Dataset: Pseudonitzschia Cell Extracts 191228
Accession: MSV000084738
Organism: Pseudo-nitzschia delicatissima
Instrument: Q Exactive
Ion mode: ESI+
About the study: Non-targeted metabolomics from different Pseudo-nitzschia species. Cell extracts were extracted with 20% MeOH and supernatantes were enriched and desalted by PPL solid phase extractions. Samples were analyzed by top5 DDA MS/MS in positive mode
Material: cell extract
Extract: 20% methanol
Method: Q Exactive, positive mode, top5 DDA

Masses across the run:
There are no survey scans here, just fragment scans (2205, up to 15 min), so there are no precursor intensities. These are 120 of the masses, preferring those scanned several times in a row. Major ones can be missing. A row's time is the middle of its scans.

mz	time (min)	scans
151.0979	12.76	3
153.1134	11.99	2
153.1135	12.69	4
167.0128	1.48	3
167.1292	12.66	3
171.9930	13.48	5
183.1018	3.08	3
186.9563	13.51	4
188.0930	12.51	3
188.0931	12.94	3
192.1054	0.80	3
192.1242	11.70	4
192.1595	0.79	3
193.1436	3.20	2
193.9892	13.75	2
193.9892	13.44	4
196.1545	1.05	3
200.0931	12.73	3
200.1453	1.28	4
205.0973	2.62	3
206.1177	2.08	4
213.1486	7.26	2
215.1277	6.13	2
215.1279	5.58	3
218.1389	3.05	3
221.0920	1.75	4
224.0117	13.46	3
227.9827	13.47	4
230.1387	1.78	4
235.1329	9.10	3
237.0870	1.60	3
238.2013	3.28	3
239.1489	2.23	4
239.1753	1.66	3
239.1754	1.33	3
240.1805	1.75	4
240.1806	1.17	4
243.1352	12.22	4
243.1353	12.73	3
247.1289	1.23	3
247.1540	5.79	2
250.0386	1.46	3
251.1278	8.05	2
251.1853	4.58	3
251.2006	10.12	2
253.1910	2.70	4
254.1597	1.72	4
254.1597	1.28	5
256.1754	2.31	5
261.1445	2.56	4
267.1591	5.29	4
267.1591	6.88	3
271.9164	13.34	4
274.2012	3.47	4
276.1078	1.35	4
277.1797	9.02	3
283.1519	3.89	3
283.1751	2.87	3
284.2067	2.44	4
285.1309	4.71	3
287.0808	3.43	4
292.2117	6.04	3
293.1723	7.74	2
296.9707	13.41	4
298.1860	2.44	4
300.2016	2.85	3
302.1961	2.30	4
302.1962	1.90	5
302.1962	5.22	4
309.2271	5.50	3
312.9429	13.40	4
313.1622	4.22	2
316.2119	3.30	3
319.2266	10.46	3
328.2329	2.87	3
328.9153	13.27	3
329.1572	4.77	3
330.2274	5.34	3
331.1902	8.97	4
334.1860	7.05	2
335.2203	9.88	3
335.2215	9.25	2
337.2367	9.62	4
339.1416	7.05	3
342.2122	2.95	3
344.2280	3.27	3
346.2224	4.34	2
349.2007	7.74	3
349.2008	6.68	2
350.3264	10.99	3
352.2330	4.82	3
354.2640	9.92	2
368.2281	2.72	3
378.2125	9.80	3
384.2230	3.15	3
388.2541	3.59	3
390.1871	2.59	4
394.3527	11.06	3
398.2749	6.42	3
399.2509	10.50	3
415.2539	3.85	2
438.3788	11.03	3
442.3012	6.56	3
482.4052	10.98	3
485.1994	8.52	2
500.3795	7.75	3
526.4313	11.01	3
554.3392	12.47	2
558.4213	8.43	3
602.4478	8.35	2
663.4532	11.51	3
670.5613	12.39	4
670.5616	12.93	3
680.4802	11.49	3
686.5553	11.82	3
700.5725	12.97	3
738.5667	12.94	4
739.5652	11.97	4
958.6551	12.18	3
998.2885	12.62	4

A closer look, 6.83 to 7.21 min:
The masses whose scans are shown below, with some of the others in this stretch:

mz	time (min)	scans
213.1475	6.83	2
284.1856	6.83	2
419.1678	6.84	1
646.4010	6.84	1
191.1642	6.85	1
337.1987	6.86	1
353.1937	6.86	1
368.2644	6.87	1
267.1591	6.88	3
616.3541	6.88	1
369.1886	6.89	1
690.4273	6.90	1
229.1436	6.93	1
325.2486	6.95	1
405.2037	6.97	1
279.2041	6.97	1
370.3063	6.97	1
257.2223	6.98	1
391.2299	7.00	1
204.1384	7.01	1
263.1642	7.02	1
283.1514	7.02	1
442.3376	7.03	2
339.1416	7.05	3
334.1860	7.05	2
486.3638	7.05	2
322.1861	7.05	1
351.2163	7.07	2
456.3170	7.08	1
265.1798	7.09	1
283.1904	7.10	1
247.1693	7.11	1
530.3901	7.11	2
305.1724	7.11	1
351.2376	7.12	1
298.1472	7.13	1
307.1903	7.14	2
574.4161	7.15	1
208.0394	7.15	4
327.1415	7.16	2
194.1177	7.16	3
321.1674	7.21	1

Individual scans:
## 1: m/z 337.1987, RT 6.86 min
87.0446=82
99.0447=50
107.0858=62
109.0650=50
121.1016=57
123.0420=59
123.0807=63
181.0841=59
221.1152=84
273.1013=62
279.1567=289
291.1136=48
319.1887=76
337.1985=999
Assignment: Losses from the precursor: H2O to 319.1887. Small ions: 123.0807 C8H11O+, 121.1016 C9H13+, 109.0650 C7H9O+, 107.0858 C8H11+, 99.0447 C5H7O2+, 87.0446 C4H7O2+. Ranked ion formulas (unconfirmed): C17H30NaO5+ 0.42.

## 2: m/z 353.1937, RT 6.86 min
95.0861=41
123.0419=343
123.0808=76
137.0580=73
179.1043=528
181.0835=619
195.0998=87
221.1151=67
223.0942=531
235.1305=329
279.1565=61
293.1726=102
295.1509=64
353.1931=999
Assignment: Likely formula C17H30O6 ([M+Na]+, ion C17H30NaO6+).
Annotated peaks:
  m/z 353.1931 C17H30NaO6+ (precursor)
  m/z 293.1726 C15H26NaO4+
  m/z 279.1565 C14H24NaO4+
  m/z 235.1305 C12H20NaO3+
  m/z 223.0942 C10H16NaO4+
  m/z 221.1151 C11H18NaO3+
  m/z 195.0998 C9H16NaO3+
  m/z 181.0835 C8H14NaO3+
  m/z 179.1043 C9H16NaO2+
  m/z 137.0580 C6H10NaO2+
  m/z 123.0808 C8H11O+
  m/z 123.0419 C5H8NaO2+
  m/z 95.0861 C7H11+

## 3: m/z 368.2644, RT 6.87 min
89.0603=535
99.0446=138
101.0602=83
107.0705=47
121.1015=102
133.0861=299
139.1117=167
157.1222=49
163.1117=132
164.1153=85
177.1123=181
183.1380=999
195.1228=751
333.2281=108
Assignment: Tentative composition C17H38NO7+.
Annotated peaks:
  m/z 333.2281 C17H33O6+
  m/z 195.1228 C8H19O5+
  m/z 183.1380 C11H19O2+
  m/z 177.1123 C8H17O4+
  m/z 163.1117 C11H15O+
  m/z 157.1222 C9H17O2+
  m/z 139.1117 C9H15O+
  m/z 133.0861 C6H13O3+
  m/z 121.1015 C9H13+
  m/z 107.0705 C4H11O3+
  m/z 101.0602 C5H9O2+
  m/z 99.0446 C5H7O2+
  m/z 89.0603 C4H9O2+

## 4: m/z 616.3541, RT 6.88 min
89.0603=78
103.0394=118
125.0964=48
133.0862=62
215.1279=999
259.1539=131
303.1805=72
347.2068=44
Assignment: Likely formula C27H50O14 ([M+NH4]+, ion C27H54NO14+). Class: Carboxylic acids and derivatives.
Annotated peaks:
  m/z 347.2068 C17H31O7+
  m/z 303.1805 C15H27O6+
  m/z 259.1539 C13H23O5+
  m/z 215.1279 C11H19O4+
  m/z 133.0862 C6H13O3+
  m/z 125.0964 C8H13O+
  m/z 103.0394 C4H7O3+
  m/z 89.0603 C4H9O2+

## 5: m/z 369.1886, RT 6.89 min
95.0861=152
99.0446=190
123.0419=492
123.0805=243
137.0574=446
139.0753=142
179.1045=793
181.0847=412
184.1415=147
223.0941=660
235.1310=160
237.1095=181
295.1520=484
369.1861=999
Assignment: Small ions: 123.0805 C8H11O+, 99.0446 C5H7O2+, 95.0861 C7H11+. Ranked ion formulas (unconfirmed): C17H30NaO7+ 0.22.

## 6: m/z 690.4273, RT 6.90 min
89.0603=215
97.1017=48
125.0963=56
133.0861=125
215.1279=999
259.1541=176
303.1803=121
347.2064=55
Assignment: Likely formula C31H60O15 ([M+NH4]+, ion C31H64NO15+).
Chance of each structure for C31H60O15 [M+NH4]+:
  O=C(O)CCCCCCCC(=O)OCCOCCOCCOCCOCCOCCOCCOCCOCCOCCOCCO (in silico): 0.20
  none of these: 0.80
Annotated peaks:
  m/z 347.2064 C17H31O7+
  m/z 303.1803 C15H27O6+
  m/z 259.1541 C13H23O5+
  m/z 215.1279 C11H19O4+
  m/z 133.0861 C6H13O3+
  m/z 125.0963 C8H13O+
  m/z 97.1017 C7H13+
  m/z 89.0603 C4H9O2+

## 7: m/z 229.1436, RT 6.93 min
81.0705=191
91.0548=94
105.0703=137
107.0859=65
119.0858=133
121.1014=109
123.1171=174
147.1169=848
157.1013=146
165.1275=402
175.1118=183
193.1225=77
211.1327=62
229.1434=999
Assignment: [M+H]+ of C12H20O4. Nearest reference: FA 12:2;O2; the fit is partial.
Annotated peaks:
  m/z 229.1434 C12H21O4+ (precursor)
  m/z 193.1225 C12H17O2+
  m/z 175.1118 C12H15O+
  m/z 165.1275 C11H17O+
  m/z 157.1013 C12H13+
  m/z 147.1169 C11H15+
  m/z 123.1171 C9H15+
  m/z 121.1014 C9H13+
  m/z 119.0858 C9H11+
  m/z 107.0859 C8H11+
  m/z 105.0703 C8H9+
  m/z 91.0548 C7H7+
  m/z 81.0705 C6H9+

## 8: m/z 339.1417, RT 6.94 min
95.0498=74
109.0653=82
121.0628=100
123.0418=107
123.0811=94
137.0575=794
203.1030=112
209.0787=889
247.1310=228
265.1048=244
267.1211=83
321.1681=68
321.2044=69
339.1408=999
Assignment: Likely formula C15H24O7 ([M+Na]+, ion C15H24NaO7+).
Annotated peaks:
  m/z 339.1408 C15H24NaO7+ (precursor)
  m/z 267.1211 C12H20NaO5+
  m/z 265.1048 C12H18NaO5+
  m/z 247.1310 C13H20NaO3+
  m/z 209.0787 C9H14NaO4+
  m/z 137.0575 C6H10NaO2+
  m/z 123.0811 C8H11O+
  m/z 123.0418 C5H8NaO2+
  m/z 121.0628 C6H10NaO+
  m/z 109.0653 C7H9O+
  m/z 95.0498 C6H7O+

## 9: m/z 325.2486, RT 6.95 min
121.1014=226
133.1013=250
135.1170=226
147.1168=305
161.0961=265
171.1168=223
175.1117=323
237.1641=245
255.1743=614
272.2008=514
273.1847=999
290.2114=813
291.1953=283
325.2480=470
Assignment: Tentative composition C18H33N2O3+. The call may need more than this one scan.
Annotated peaks:
  m/z 325.2480 C18H33N2O3+ (precursor)
  m/z 290.2114 C18H28NO2+
  m/z 272.2008 C18H26NO+
  m/z 175.1117 C12H15O+
  m/z 171.1168 C13H15+
  m/z 161.0961 C11H13O+
  m/z 147.1168 C11H15+
  m/z 135.1170 C10H15+
  m/z 133.1013 C10H13+
  m/z 121.1014 C9H13+

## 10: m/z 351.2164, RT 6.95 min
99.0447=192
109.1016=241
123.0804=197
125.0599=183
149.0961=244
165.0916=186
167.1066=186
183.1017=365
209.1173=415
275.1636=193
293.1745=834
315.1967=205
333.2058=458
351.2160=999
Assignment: Ion formula C20H31O5+; adduct and structure open.
Annotated peaks:
  m/z 351.2160 C20H31O5+ (precursor)
  m/z 315.1967 C20H27O3+
  m/z 293.1745 C17H25O4+
  m/z 209.1173 C12H17O3+
  m/z 183.1017 C10H15O3+
  m/z 167.1066 C10H15O2+
  m/z 165.0916 C10H13O2+
  m/z 149.0961 C10H13O+
  m/z 125.0599 C7H9O2+
  m/z 123.0804 C8H11O+
  m/z 109.1016 C8H13+
  m/z 99.0447 C5H7O2+

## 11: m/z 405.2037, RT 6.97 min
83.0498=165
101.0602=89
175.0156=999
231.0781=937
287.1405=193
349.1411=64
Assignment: Ranked ion formulas (unconfirmed): C19H34O7P+ 0.61; C24H30NaO4+ 0.23. If right, neutral C19H33O7P, [M+H]+. Under C19H34O7P+: peaks explained: 349.1411 C15H26O7P+, 287.1405 C14H24O4P+, 231.0781 C10H16O4P+, 175.0156 C6H8O4P+, 101.0602 C5H9O2+, 83.0498 C5H7O+.

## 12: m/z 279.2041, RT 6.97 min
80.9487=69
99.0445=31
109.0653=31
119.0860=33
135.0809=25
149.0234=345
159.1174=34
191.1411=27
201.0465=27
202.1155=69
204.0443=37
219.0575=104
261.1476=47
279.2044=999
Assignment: Ion formula C14H28N2NaO2+; adduct and structure open. This ion alone may not settle the call.

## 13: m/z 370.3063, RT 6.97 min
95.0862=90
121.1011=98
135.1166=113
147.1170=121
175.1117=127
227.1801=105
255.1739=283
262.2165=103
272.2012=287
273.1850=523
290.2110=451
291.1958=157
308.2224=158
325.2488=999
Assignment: Losses from the precursor: C2H7N to 325.2488. Small ions: 147.1170 C11H15+, 121.1011 C9H13+, 95.0862 C7H11+.

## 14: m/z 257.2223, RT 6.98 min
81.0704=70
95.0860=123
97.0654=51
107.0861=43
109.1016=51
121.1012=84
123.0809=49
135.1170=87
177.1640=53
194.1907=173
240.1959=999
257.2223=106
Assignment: Likely formula C14H28N2O2 ([M+H]+, ion C14H29N2O2+). Class: Fatty Acyls.
Chance of each structure:
  tetradecanediamide, NC(=O)CCCCCCCCCCCCC(N)=O as [M+H]+: 0.44
  13-cyanotridecanoic acid, N#CCCCCCCCCCCCCC(=O)O as [M+NH4]+: 0.07
  none of these: 0.49
Annotated peaks:
  m/z 257.2223 C14H29N2O2+ (precursor)
  m/z 240.1959 C14H26NO2+
  m/z 194.1907 C13H24N+
  m/z 177.1640 C13H21+
  m/z 135.1170 C10H15+
  m/z 123.0809 C8H11O+
  m/z 121.1012 C9H13+
  m/z 109.1016 C8H13+
  m/z 107.0861 C8H11+
  m/z 97.0654 C6H9O+
  m/z 95.0860 C7H11+
  m/z 81.0704 C6H9+

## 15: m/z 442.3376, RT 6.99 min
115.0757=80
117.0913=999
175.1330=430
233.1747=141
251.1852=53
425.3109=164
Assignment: [M+NH4]+ of C21H44O8, probably PPG (7), CC(O)COC(C)COC(C)COC(C)COC(C)COC(C)COC(C)CO. Class: Organooxygen compounds.
Chance of each structure for C21H44O8 [M+NH4]+:
  PPG (7), CC(O)COC(C)COC(C)COC(C)COC(C)COC(C)COC(C)CO: 0.76
  CC(O)COCC(C)OCC(C)OCC(C)OCC(C)OCC(C)OCC(C)O: 0.04
  none of these: 0.20
Annotated peaks:
  m/z 425.3109 C21H45O8+
  m/z 251.1852 C12H27O5+
  m/z 233.1747 C12H25O4+
  m/z 175.1330 C9H19O3+
  m/z 117.0913 C6H13O2+
  m/z 115.0757 C6H11O2+

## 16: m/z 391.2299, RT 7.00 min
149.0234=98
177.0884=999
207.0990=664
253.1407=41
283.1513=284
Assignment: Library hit: Hexa(methoxymethyl)melamine; C15H30N6O6; [M+H]+; COCN(COC)c1nc(N(COC)COC)nc(N(COC)COC)n1.
Annotated peaks:
  m/z 253.1407 C9H21N2O6+

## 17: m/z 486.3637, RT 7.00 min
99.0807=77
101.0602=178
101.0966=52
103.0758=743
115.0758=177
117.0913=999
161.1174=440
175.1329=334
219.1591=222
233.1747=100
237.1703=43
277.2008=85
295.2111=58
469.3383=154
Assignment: Likely formula C23H48O9 ([M+NH4]+, ion C23H52NO9+).
Annotated peaks:
  m/z 469.3383 C23H49O9+
  m/z 237.1703 C11H25O5+
  m/z 233.1747 C12H25O4+
  m/z 219.1591 C11H23O4+
  m/z 175.1329 C9H19O3+
  m/z 161.1174 C8H17O3+
  m/z 117.0913 C6H13O2+
  m/z 115.0758 C6H11O2+
  m/z 103.0758 C5H11O2+
  m/z 101.0966 C6H13O+
  m/z 101.0602 C5H9O2+
  m/z 99.0807 C6H11O+

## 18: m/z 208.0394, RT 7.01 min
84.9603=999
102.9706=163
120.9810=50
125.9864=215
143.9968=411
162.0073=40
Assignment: Probably not a sample metabolite as such: calcium adduct ion, CaC7H10N3O2+.

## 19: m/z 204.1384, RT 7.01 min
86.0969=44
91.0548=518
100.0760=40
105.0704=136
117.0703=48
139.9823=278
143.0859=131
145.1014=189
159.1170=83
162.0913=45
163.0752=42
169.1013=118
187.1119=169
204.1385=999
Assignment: Ion formula C13H18NO+; adduct and structure open.
Annotated peaks:
  m/z 204.1385 C13H18NO+ (precursor)
  m/z 187.1119 C13H15O+
  m/z 169.1013 C13H13+
  m/z 162.0913 C10H12NO+
  m/z 159.1170 C12H15+
  m/z 145.1014 C11H13+
  m/z 143.0859 C11H11+
  m/z 117.0703 C9H9+
  m/z 105.0704 C8H9+
  m/z 100.0760 C5H10NO+
  m/z 91.0548 C7H7+
  m/z 86.0969 C5H12N+

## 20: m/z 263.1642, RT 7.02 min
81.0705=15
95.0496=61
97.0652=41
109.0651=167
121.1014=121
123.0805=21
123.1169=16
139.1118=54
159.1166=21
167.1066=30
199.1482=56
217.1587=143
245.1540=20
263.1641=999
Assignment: Likely formula C16H22O3 ([M+H]+, ion C16H23O3+).
Annotated peaks:
  m/z 263.1641 C16H23O3+ (precursor)
  m/z 245.1540 C16H21O2+
  m/z 217.1587 C15H21O+
  m/z 199.1482 C15H19+
  m/z 167.1066 C10H15O2+
  m/z 159.1166 C12H15+
  m/z 139.1118 C9H15O+
  m/z 123.1169 C9H15+
  m/z 123.0805 C8H11O+
  m/z 121.1014 C9H13+
  m/z 109.0651 C7H9O+
  m/z 97.0652 C6H9O+
  m/z 95.0496 C6H7O+
  m/z 81.0705 C6H9+

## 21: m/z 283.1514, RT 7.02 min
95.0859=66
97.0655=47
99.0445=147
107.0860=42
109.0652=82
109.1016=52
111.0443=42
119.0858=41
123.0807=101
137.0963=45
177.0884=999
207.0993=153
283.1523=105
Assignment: Tentative composition C13H24NaO5+. The call may need more than this one scan.
Annotated peaks:
  m/z 283.1523 C13H24NaO5+ (precursor)
  m/z 207.0993 C10H16NaO3+
  m/z 177.0884 C9H14NaO2+
  m/z 137.0963 C9H13O+
  m/z 123.0807 C8H11O+
  m/z 119.0858 C9H11+
  m/z 111.0443 C6H7O2+
  m/z 109.1016 C8H13+
  m/z 109.0652 C7H9O+
  m/z 107.0860 C8H11+
  m/z 99.0445 C5H7O2+
  m/z 97.0655 C6H9O+
  m/z 95.0859 C7H11+

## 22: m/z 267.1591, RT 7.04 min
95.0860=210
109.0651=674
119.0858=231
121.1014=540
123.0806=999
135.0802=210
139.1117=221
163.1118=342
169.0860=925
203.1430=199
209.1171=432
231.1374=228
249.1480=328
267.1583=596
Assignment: Ion formula C15H23O4+; adduct and structure open.
Annotated peaks:
  m/z 267.1583 C15H23O4+ (precursor)
  m/z 209.1171 C12H17O3+
  m/z 203.1430 C14H19O+
  m/z 169.0860 C9H13O3+
  m/z 163.1118 C11H15O+
  m/z 139.1117 C9H15O+
  m/z 135.0802 C9H11O+
  m/z 123.0806 C8H11O+
  m/z 121.1014 C9H13+
  m/z 119.0858 C9H11+
  m/z 109.0651 C7H9O+
  m/z 95.0860 C7H11+

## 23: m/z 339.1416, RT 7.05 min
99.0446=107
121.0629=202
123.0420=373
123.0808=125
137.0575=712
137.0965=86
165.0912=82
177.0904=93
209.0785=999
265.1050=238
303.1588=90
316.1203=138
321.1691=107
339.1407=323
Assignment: Likely formula C15H24O7 ([M+Na]+, ion C15H24NaO7+).
Annotated peaks:
  m/z 339.1407 C15H24NaO7+ (precursor)
  m/z 265.1050 C12H18NaO5+
  m/z 209.0785 C9H14NaO4+
  m/z 165.0912 C10H13O2+
  m/z 137.0965 C9H13O+
  m/z 137.0575 C6H10NaO2+
  m/z 123.0808 C8H11O+
  m/z 123.0420 C5H8NaO2+
  m/z 121.0629 C6H10NaO+
  m/z 99.0446 C5H7O2+

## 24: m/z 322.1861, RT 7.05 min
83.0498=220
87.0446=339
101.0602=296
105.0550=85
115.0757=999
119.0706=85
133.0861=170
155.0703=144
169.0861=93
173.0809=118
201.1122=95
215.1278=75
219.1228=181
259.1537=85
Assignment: Likely formula C14H24O7 ([M+NH4]+, ion C14H28NO7+).
Annotated peaks:
  m/z 259.1537 C13H23O5+
  m/z 219.1228 C10H19O5+
  m/z 215.1278 C11H19O4+
  m/z 201.1122 C10H17O4+
  m/z 173.0809 C8H13O4+
  m/z 169.0861 C9H13O3+
  m/z 155.0703 C8H11O3+
  m/z 133.0861 C6H13O3+
  m/z 119.0706 C5H11O3+
  m/z 115.0757 C6H11O2+
  m/z 105.0550 C4H9O3+
  m/z 101.0602 C5H9O2+
  m/z 87.0446 C4H7O2+
  m/z 83.0498 C5H7O+

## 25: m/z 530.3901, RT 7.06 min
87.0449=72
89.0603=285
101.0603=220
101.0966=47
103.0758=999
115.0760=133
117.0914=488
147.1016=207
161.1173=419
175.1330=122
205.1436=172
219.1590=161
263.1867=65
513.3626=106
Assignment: Likely formula C25H52O10 ([M+NH4]+, ion C25H56NO10+). Class: Organooxygen compounds.
Annotated peaks:
  m/z 263.1867 C13H27O5+
  m/z 219.1590 C11H23O4+
  m/z 205.1436 C10H21O4+
  m/z 175.1330 C9H19O3+
  m/z 161.1173 C8H17O3+
  m/z 147.1016 C7H15O3+
  m/z 117.0914 C6H13O2+
  m/z 115.0760 C6H11O2+
  m/z 103.0758 C5H11O2+
  m/z 101.0966 C6H13O+
  m/z 101.0603 C5H9O2+
  m/z 89.0603 C4H9O2+
  m/z 87.0449 C4H7O2+

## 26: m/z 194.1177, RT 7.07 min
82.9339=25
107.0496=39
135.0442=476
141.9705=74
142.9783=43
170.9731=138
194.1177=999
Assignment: Tentative composition C11H16NO2+. This ion alone may not settle the call.
Annotated peaks:
  m/z 194.1177 C11H16NO2+ (precursor)
  m/z 135.0442 C8H7O2+
  m/z 107.0496 C7H7O+

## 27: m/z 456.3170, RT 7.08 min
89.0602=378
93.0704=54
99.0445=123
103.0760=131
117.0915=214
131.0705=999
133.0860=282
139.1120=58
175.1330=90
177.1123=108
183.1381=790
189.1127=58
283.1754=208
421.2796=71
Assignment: Likely formula C21H42O9 ([M+NH4]+, ion C21H46NO9+).
Annotated peaks:
  m/z 421.2796 C21H41O8+
  m/z 283.1754 C12H27O7+
  m/z 189.1127 C9H17O4+
  m/z 183.1381 C11H19O2+
  m/z 177.1123 C8H17O4+
  m/z 175.1330 C9H19O3+
  m/z 139.1120 C9H15O+
  m/z 133.0860 C6H13O3+
  m/z 131.0705 C6H11O3+
  m/z 117.0915 C6H13O2+
  m/z 103.0760 C5H11O2+
  m/z 99.0445 C5H7O2+
  m/z 93.0704 C7H9+
  m/z 89.0602 C4H9O2+

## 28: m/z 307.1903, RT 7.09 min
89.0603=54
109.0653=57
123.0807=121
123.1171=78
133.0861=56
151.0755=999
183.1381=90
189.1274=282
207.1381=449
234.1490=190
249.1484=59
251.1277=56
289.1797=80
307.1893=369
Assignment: Ion formula C18H27O4+; adduct and structure open.
Annotated peaks:
  m/z 307.1893 C18H27O4+ (precursor)
  m/z 289.1797 C18H25O3+
  m/z 251.1277 C14H19O4+
  m/z 249.1484 C15H21O3+
  m/z 207.1381 C13H19O2+
  m/z 189.1274 C13H17O+
  m/z 183.1381 C11H19O2+
  m/z 151.0755 C9H11O2+
  m/z 123.1171 C9H15+
  m/z 123.0807 C8H11O+
  m/z 109.0653 C7H9O+

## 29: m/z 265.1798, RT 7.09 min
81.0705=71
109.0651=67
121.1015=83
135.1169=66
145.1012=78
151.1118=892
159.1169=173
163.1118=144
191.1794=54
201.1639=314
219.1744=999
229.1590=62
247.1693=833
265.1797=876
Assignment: Ion formula C16H25O3+; adduct and structure open.
Annotated peaks:
  m/z 265.1797 C16H25O3+ (precursor)
  m/z 247.1693 C16H23O2+
  m/z 229.1590 C16H21O+
  m/z 219.1744 C15H23O+
  m/z 201.1639 C15H21+
  m/z 191.1794 C14H23+
  m/z 163.1118 C11H15O+
  m/z 159.1169 C12H15+
  m/z 151.1118 C10H15O+
  m/z 145.1012 C11H13+
  m/z 135.1169 C10H15+
  m/z 121.1015 C9H13+
  m/z 109.0651 C7H9O+
  m/z 81.0705 C6H9+

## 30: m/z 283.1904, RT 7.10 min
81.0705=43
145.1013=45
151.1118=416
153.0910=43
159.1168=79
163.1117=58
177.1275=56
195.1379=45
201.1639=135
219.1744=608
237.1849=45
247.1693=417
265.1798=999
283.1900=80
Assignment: Likely formula C16H26O4 ([M+H]+, ion C16H27O4+).
Annotated peaks:
  m/z 283.1900 C16H27O4+ (precursor)
  m/z 265.1798 C16H25O3+
  m/z 247.1693 C16H23O2+
  m/z 237.1849 C15H25O2+
  m/z 219.1744 C15H23O+
  m/z 201.1639 C15H21+
  m/z 195.1379 C12H19O2+
  m/z 177.1275 C12H17O+
  m/z 163.1117 C11H15O+
  m/z 153.0910 C9H13O2+
  m/z 151.1118 C10H15O+
  m/z 145.1013 C11H13+
  m/z 81.0705 C6H9+

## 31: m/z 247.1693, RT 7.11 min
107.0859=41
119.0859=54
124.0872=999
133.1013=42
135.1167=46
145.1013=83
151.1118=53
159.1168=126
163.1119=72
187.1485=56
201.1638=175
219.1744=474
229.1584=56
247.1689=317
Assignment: Elutes with scan 30, and together they fit one molecule, C16H26O4, as [M+H]+ there and [M+H-2H2O]+ here. That would make the ion C16H23O2+.

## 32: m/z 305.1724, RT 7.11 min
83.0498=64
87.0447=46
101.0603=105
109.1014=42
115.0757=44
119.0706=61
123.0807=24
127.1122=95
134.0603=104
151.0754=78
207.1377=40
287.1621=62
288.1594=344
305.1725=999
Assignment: Elutes with scan 30, and together they fit one molecule, C16H26O4, as [M+H]+ there and [M+Na]+ here. The ion is then C16H26NaO4+.
Annotated peaks:
  m/z 305.1725 C16H26NaO4+ (precursor)
  m/z 287.1621 C16H24NaO3+
  m/z 207.1377 C13H19O2+
  m/z 151.0754 C9H11O2+
  m/z 127.1122 C8H15O+
  m/z 123.0807 C8H11O+
  m/z 119.0706 C5H11O3+
  m/z 115.0757 C6H11O2+
  m/z 109.1014 C8H13+
  m/z 101.0603 C5H9O2+
  m/z 87.0447 C4H7O2+
  m/z 83.0498 C5H7O+

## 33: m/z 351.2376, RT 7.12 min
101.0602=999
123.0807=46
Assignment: Tentative composition C17H35O7+. The call may need more than this one scan.
Annotated peaks:
  m/z 123.0807 C8H11O+
  m/z 101.0602 C5H9O2+

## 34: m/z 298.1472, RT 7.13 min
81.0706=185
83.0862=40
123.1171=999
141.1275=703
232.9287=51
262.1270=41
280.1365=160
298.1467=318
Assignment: Tentative composition C15H24NO3S+.
Annotated peaks:
  m/z 298.1467 C15H24NO3S+ (precursor)
  m/z 280.1365 C15H22NO2S+
  m/z 262.1270 C15H20NOS+
  m/z 141.1275 C9H17O+
  m/z 123.1171 C9H15+
  m/z 83.0862 C6H11+
  m/z 81.0706 C6H9+

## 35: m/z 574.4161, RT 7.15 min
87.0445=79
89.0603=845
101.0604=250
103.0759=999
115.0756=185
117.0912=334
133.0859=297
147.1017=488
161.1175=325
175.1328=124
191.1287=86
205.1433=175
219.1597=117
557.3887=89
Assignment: Likely formula C27H56O11 ([M+NH4]+, ion C27H60NO11+). Class: Organooxygen compounds.
Annotated peaks:
  m/z 219.1597 C11H23O4+
  m/z 205.1433 C10H21O4+
  m/z 191.1287 C9H19O4+
  m/z 175.1328 C9H19O3+
  m/z 161.1175 C8H17O3+
  m/z 147.1017 C7H15O3+
  m/z 133.0859 C6H13O3+
  m/z 117.0912 C6H13O2+
  m/z 115.0756 C6H11O2+
  m/z 103.0759 C5H11O2+
  m/z 101.0604 C5H9O2+
  m/z 89.0603 C4H9O2+
  m/z 87.0445 C4H7O2+

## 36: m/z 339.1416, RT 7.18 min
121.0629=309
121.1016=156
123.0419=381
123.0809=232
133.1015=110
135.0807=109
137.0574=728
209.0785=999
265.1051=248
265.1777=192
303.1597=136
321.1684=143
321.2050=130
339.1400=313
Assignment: Likely formula C15H24O7 ([M+Na]+, ion C15H24NaO7+).
Annotated peaks:
  m/z 339.1400 C15H24NaO7+ (precursor)
  m/z 265.1051 C12H18NaO5+
  m/z 209.0785 C9H14NaO4+
  m/z 137.0574 C6H10NaO2+
  m/z 135.0807 C9H11O+
  m/z 133.1015 C10H13+
  m/z 123.0809 C8H11O+
  m/z 123.0419 C5H8NaO2+
  m/z 121.1016 C9H13+
  m/z 121.0629 C6H10NaO+

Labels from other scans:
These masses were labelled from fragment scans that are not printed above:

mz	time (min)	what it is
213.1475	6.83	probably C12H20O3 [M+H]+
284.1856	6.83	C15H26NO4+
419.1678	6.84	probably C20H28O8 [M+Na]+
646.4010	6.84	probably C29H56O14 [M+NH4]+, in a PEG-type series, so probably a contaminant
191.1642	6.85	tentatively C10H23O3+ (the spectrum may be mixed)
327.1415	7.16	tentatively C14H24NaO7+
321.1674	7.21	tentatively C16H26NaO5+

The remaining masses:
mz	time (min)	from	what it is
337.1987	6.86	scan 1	unknown
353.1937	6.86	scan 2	probably C17H30O6 [M+Na]+
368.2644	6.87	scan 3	tentatively C17H38NO7+
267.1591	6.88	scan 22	C15H23O4+
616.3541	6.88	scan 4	probably C27H50O14 [M+NH4]+
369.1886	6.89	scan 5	unknown
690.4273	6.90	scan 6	probably C31H60O15 [M+NH4]+, in a PEG-type series, so probably a contaminant
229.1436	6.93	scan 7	tentatively FA 12:2;O2 or an isomer, C12H20O4 [M+H]+
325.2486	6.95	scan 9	tentatively C18H33N2O3+
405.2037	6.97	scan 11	unknown
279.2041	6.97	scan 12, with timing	probably [M+Na]+ of the molecule that gives 257.2223 (C14H28N2O2)
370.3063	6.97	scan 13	unknown
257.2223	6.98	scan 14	probably C14H28N2O2 [M+H]+
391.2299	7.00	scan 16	putatively Hexa(methoxymethyl)melamine, C15H30N6O6 [M+H]+, usually a lab contaminant
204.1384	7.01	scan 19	C13H18NO+
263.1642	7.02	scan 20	probably C16H22O3 [M+H]+
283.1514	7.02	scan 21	tentatively C13H24NaO5+
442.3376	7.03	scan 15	likely PPG (7), C21H44O8 [M+NH4]+, usually a lab contaminant
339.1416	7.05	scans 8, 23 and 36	probably C15H24O7 [M+Na]+
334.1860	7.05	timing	probably [M+NH4]+ of the molecule that gives 339.1416 (C15H24O7)
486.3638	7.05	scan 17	probably C23H48O9 [M+NH4]+
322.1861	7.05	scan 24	probably C14H24O7 [M+NH4]+
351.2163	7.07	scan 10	C20H31O5+
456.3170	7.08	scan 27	probably C21H42O9 [M+NH4]+
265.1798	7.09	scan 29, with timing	probably [M+H-H2O]+ of the molecule that gives 283.1904 (C16H26O4)
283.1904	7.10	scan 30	probably C16H26O4 [M+H]+
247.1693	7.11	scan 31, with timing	probably [M+H-2H2O]+ of the molecule that gives 283.1904 (C16H26O4)
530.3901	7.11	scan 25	probably C25H52O10 [M+NH4]+
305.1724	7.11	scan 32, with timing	probably [M+Na]+ of the molecule that gives 283.1904 (C16H26O4)
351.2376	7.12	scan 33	tentatively C17H35O7+
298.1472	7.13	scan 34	tentatively C15H24NO3S+
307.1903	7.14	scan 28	C18H27O4+
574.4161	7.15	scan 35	probably C27H56O11 [M+NH4]+
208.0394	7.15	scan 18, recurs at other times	probably a calcium adduct ion (perhaps background, or a peak's tail)
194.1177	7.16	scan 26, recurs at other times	tentatively C11H16NO2+ (perhaps background, or a peak's tail)

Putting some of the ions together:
- At 6.98 min, 2 masses probably come from one molecule, C14H28N2O2: 257.2223 [M+H]+ and 279.2041 [M+Na]+.
- At 7.05 min, 2 masses probably come from one molecule, C15H24O7: 339.1416 [M+Na]+ and 334.1860 [M+NH4]+.
- At 7.10 min, 4 masses probably come from one molecule, C16H26O4: 283.1904 [M+H]+, 305.1724 [M+Na]+, 265.1798 [M+H-H2O]+ and 247.1693 [M+H-2H2O]+.